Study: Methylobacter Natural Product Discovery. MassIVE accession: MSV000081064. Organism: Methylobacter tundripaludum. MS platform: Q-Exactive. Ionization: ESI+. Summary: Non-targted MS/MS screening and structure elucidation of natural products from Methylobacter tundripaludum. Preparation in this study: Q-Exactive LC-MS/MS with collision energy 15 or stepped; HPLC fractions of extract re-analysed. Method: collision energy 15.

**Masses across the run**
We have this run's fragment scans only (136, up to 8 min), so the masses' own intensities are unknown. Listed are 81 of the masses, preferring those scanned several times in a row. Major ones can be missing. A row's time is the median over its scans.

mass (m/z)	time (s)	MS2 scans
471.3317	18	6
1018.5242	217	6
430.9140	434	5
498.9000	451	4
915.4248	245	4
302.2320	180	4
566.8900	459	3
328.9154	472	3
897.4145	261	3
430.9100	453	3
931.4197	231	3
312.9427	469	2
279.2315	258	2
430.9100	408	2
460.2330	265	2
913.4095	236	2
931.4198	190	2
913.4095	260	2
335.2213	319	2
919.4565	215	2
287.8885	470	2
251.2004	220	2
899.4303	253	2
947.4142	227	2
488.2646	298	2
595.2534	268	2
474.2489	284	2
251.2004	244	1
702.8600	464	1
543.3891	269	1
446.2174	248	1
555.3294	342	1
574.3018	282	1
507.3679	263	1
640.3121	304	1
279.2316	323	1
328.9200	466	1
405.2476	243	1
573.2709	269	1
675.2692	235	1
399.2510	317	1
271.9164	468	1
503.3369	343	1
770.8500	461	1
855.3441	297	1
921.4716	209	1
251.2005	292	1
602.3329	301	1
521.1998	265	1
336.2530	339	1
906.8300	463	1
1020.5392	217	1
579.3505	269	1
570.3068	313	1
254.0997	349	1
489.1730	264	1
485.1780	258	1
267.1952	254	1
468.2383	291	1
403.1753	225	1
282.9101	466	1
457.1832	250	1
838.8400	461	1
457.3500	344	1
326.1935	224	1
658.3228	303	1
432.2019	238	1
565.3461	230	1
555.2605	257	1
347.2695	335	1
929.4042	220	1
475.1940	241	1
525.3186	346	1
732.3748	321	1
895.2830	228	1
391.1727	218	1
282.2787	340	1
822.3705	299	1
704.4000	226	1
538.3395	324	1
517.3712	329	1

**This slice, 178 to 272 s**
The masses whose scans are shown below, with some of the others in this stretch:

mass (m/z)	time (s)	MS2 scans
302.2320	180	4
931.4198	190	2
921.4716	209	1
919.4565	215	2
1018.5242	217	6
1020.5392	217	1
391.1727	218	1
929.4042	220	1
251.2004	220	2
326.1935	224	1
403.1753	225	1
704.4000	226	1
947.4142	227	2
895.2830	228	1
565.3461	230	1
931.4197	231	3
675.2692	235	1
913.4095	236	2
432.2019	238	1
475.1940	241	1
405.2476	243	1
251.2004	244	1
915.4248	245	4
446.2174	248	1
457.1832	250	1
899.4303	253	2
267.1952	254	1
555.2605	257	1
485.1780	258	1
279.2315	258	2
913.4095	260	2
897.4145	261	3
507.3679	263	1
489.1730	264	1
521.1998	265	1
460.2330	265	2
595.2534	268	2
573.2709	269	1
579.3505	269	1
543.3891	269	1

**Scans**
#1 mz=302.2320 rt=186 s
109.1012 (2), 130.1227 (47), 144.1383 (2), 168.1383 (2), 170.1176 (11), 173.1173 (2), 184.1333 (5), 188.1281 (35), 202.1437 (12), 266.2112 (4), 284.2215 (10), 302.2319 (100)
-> Likely formula C16H31NO4 ([M+H]+, ion C16H32NO4+). Confidence 0.91.

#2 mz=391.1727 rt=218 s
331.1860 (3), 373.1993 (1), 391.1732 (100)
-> Composition C19H28NaO7+; not identified further. Another ion of the same compound would help confirm this.

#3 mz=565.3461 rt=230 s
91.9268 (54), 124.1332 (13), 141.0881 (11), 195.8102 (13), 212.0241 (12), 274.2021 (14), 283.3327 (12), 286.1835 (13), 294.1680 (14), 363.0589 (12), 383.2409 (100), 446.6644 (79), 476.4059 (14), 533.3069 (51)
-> Ion formula probably C28H50N2NaO8+. Another ion of the same compound would help confirm this.

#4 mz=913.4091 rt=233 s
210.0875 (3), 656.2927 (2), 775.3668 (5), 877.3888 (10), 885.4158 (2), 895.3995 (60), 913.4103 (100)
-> Likely formula C46H56N8O12 ([M+H]+, ion C46H57N8O12+). This scan alone may not settle the call. Confidence 0.72.

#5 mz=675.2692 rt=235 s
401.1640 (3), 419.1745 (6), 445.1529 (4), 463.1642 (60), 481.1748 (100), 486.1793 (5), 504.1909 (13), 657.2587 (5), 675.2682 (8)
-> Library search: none. Ranked ion formulas (unconfirmed): C40H39N2O8+ 0.30.

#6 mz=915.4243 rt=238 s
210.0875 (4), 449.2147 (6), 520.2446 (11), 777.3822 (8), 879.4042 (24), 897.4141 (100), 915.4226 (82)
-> Likely formula C46H58N8O12 ([M+H]+, ion C46H59N8O12+). Confidence 0.72.
Possible structures for C46H58N8O12 [M+H]+ (probability):
  CC(C=Cc1ccccc1)=CC=CC(C)C(O)C(O)C1NC(=O)CC(O)CNC(=O)CNC(=O)C(Cc2c[nH]c3ccccc23)NC(=O)CN(C)C(=O)CC2(O)NC(=O)CC2NC(=O)C1O (0.15)
  not listed (0.85)

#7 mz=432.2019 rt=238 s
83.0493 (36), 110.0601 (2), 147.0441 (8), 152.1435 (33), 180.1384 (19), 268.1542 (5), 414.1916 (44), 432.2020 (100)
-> The ion is best explained as C23H30NO7+.

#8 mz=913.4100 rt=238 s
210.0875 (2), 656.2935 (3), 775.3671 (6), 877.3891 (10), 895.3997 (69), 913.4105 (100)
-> Likely formula C46H56N8O12 ([M+H]+, ion C46H57N8O12+). This scan alone may not settle the call. Confidence 0.72.

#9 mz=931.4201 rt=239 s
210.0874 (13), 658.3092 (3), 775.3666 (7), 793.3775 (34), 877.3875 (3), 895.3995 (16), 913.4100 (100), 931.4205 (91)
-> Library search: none. No formula scored well. Precursor loses H2O to 913.4100, 2 H2O to 895.3995.

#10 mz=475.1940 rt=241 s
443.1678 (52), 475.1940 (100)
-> Ion formula probably C23H32NaO9+. Confidence 0.77.

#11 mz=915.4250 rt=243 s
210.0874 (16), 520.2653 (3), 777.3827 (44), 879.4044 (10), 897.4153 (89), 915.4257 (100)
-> Likely formula C46H58N8O12 ([M+H]+, ion C46H59N8O12+). Confidence 0.75.
Possible structures for C46H58N8O12 [M+H]+ (probability):
  CC(C=Cc1ccccc1)=CC=CC(C)C(O)C(O)C1NC(=O)CC(O)CNC(=O)CNC(=O)C(Cc2c[nH]c3ccccc23)NC(=O)CN(C)C(=O)CC2(O)NC(=O)CC2NC(=O)C1O (0.15)
  not listed (0.85)

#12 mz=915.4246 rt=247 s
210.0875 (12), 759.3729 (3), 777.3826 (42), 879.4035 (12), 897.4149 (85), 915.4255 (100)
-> Likely formula C46H58N8O12 ([M+H]+, ion C46H59N8O12+). Confidence 0.75.
Possible structures for C46H58N8O12 [M+H]+ (probability):
  CC(C=Cc1ccccc1)=CC=CC(C)C(O)C(O)C1NC(=O)CC(O)CNC(=O)CNC(=O)C(Cc2c[nH]c3ccccc23)NC(=O)CN(C)C(=O)CC2(O)NC(=O)CC2NC(=O)C1O (0.15)
  not listed (0.85)

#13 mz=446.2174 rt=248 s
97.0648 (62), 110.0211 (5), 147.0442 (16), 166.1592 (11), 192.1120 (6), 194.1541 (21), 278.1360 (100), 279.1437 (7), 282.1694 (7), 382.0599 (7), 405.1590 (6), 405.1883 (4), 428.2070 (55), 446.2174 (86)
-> Ion formula probably C24H32NO7+. Confidence 0.55.

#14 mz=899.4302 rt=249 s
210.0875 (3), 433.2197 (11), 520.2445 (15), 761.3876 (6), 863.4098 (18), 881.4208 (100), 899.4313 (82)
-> Ion formula probably C46H59N8O11+. Confidence 0.66.

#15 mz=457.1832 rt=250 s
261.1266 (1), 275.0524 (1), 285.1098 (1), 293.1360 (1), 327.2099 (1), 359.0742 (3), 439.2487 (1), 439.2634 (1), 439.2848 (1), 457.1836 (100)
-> Ion formula probably C23H30NaO8+. Confidence 0.70.

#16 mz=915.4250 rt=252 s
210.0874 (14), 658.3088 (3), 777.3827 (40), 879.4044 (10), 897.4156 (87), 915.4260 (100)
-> Likely formula C46H58N8O12 ([M+H]+, ion C46H59N8O12+). Confidence 0.75.
Possible structures for C46H58N8O12 [M+H]+ (probability):
  CC(C=Cc1ccccc1)=CC=CC(C)C(O)C(O)C1NC(=O)CC(O)CNC(=O)CNC(=O)C(Cc2c[nH]c3ccccc23)NC(=O)CN(C)C(=O)CC2(O)NC(=O)CC2NC(=O)C1O (0.15)
  not listed (0.85)

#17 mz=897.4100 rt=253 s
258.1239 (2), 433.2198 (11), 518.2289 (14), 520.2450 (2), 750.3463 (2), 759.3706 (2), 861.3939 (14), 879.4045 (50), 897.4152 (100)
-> Ion formula probably C46H57N8O11+. Another ion of the same compound would help confirm this. Confidence 0.58.

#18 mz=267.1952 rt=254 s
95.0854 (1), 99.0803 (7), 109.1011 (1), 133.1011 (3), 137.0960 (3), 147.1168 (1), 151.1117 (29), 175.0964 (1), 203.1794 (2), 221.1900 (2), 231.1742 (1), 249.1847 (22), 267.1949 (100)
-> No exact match. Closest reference: FA 18:3;O ([M+H]+ 295.2268), shifted by -28.0313 (-C2H4). (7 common, 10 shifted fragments) Likely C16H26O3, observed as [M+H]+. Probably C2H4 fewer (chain two carbons shorter); the site is not known. The link is tentative.

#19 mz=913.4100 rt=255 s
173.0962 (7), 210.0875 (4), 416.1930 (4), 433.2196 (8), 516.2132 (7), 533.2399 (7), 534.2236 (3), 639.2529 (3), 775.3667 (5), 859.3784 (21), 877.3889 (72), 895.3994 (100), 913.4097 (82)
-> Likely formula C46H56N8O12 ([M+H]+, ion C46H57N8O12+). This scan alone may not settle the call. Confidence 0.89.

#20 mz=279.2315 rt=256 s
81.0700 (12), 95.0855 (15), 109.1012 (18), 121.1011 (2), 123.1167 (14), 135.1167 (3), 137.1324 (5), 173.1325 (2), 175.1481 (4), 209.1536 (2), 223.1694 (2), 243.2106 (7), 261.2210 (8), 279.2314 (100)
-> Probably FA 18:3, C18H30O2, as [M+H]+. Confidence 0.81.

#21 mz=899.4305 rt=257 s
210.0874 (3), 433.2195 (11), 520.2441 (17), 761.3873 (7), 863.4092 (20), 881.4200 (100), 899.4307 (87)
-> Ion formula probably C46H59N8O11+. Confidence 0.66.

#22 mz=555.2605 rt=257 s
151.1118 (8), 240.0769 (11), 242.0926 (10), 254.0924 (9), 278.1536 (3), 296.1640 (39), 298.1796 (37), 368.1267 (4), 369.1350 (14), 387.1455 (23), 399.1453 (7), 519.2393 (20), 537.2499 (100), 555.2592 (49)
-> Likely formula C32H34N4O5 ([M+H]+, ion C32H35N4O5+). Confidence 0.76.

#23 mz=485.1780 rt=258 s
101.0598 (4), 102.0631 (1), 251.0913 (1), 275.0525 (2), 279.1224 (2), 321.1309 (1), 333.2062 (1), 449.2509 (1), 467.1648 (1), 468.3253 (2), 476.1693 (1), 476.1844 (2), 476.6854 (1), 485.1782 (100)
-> Ion formula probably C24H30NaO9+. Confidence 0.54.

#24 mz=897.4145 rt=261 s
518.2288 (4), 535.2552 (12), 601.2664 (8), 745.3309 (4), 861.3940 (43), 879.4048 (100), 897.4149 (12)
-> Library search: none. No formula scored well. Precursor loses H2O to 879.4048, 2 H2O to 861.3940.

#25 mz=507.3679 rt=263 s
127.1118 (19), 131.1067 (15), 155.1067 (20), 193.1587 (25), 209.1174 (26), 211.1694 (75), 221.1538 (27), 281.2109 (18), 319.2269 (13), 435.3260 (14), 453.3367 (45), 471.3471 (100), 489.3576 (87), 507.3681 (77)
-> Ion formula probably C30H51O6+. Confidence 0.76.

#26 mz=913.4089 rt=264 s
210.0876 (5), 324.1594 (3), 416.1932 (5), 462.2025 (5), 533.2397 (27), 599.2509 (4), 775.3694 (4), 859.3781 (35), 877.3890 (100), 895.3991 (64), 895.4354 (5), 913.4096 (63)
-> Likely formula C46H56N8O12 ([M+H]+, ion C46H57N8O12+). This scan alone may not settle the call. Confidence 0.90.

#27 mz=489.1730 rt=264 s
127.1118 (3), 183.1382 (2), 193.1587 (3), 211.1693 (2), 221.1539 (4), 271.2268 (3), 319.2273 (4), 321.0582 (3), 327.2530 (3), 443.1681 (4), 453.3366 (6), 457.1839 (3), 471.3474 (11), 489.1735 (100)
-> Ion formula probably C23H30NaO10+. This scan alone may not settle the call.

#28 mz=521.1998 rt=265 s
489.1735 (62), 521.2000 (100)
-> Ion formula probably C24H34NaO11+. Confidence 0.76.

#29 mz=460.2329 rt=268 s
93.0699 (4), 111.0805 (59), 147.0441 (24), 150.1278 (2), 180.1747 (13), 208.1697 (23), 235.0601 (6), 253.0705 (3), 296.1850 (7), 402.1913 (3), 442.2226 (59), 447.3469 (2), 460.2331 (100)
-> Formula only (level 4): C25H33NO7, [M+H]+.

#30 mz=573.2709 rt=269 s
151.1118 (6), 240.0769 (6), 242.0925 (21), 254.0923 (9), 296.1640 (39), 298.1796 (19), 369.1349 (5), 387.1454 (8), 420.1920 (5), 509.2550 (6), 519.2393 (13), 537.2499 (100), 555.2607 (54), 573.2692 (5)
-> Likely formula C32H36N4O6 ([M+H]+, ion C32H37N4O6+). Confidence 0.95.

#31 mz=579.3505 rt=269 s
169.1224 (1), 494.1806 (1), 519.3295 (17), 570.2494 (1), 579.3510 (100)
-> Ion formula probably C30H52NaO9+. Confidence 0.81.
Possible structures for C30H52O9 [M+Na]+ (probability):
  CCC(O)C(C)C(O)C(O)CC(C)CCC=C(C)C1OC(=O)CC(O)CCC(C)(O)C(OC(C)=O)C=CC1C (0.12)
  not listed (0.88)

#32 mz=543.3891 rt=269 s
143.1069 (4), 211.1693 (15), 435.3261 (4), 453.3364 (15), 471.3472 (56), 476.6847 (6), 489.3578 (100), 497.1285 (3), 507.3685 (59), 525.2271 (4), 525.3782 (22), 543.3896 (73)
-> Likely formula C30H54O8 ([M+H]+, ion C30H55O8+). Confidence 0.92.
Possible structures for C30H54O8 [M+H]+ (probability):
  CC(C)(O)C1CCC(C)(C(O)CCC(C)(O)C2CCC3OC(C4(C)CCC(C(C)(C)O)O4)CCC3(C)O2)O1 (in silico) (0.14)
  CC(C)(O)C1CCC(C)(C2CCC(C)(C(O)CCC(O)C3(C)CCC(C4(C)CCC(C(C)(C)O)O4)O3)O2)O1 (0.11)
  CC(C)(O)C1CCC(C)(C(O)CCC(C)(O)C2CCC(C3(C)CCC(C4(C)CCC(C(C)(C)O)O4)O3)O2)O1 (in silico) (0.04)
  not listed (0.71)

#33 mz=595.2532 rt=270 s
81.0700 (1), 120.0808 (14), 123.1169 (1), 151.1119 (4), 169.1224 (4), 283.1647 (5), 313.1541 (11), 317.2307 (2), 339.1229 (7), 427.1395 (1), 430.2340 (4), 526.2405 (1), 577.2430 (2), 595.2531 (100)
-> Elutes with scan 30, and together they fit one molecule, C32H36N4O6, as [M+H]+ there and [M+Na]+ here. The ion is then C32H36N4NaO6+.

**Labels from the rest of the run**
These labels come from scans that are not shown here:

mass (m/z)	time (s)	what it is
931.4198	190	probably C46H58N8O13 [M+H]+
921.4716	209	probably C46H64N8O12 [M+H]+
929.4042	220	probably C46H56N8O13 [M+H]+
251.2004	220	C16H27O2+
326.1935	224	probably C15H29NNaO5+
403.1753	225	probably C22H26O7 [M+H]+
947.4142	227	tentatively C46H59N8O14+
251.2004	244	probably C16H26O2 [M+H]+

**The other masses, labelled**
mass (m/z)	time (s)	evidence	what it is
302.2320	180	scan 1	probably C16H31NO4 [M+H]+
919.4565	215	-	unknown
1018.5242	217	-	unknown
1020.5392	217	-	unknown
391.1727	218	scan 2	probably C19H28NaO7+
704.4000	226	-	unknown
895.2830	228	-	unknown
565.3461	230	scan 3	tentatively C28H50N2NaO8+
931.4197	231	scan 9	unknown
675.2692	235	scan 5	unknown
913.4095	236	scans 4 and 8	probably C46H56N8O12 [M+H]+
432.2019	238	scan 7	C23H30NO7+
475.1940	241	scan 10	tentatively C23H32NaO9+
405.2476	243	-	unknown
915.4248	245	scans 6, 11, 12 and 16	probably C46H58N8O12 [M+H]+
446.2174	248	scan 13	tentatively C24H32NO7+
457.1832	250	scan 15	tentatively C23H30NaO8+
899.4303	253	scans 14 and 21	tentatively C46H59N8O11+
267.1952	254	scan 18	probably C16H26O3 [M+H]+
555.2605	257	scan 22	probably C32H34N4O5 [M+H]+
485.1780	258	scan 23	tentatively C24H30NaO9+
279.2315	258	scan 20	likely FA 18:3, C18H30O2 [M+H]+
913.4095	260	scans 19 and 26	probably C46H56N8O12 [M+H]+
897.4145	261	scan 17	tentatively C46H57N8O11+
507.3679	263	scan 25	tentatively C30H51O6+
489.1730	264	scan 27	tentatively C23H30NaO10+
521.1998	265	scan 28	tentatively C24H34NaO11+
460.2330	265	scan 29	probably C25H33NO7 [M+H]+
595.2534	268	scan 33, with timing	probably [M+Na]+ of the molecule that gives 573.2709 (C32H36N4O6)
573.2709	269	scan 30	probably C32H36N4O6 [M+H]+
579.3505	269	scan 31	tentatively C30H52NaO9+
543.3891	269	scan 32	probably C30H54O8 [M+H]+

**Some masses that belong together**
- At 269 s, 2 masses probably come from one molecule, C32H36N4O6: 573.2709 [M+H]+ and 595.2534 [M+Na]+.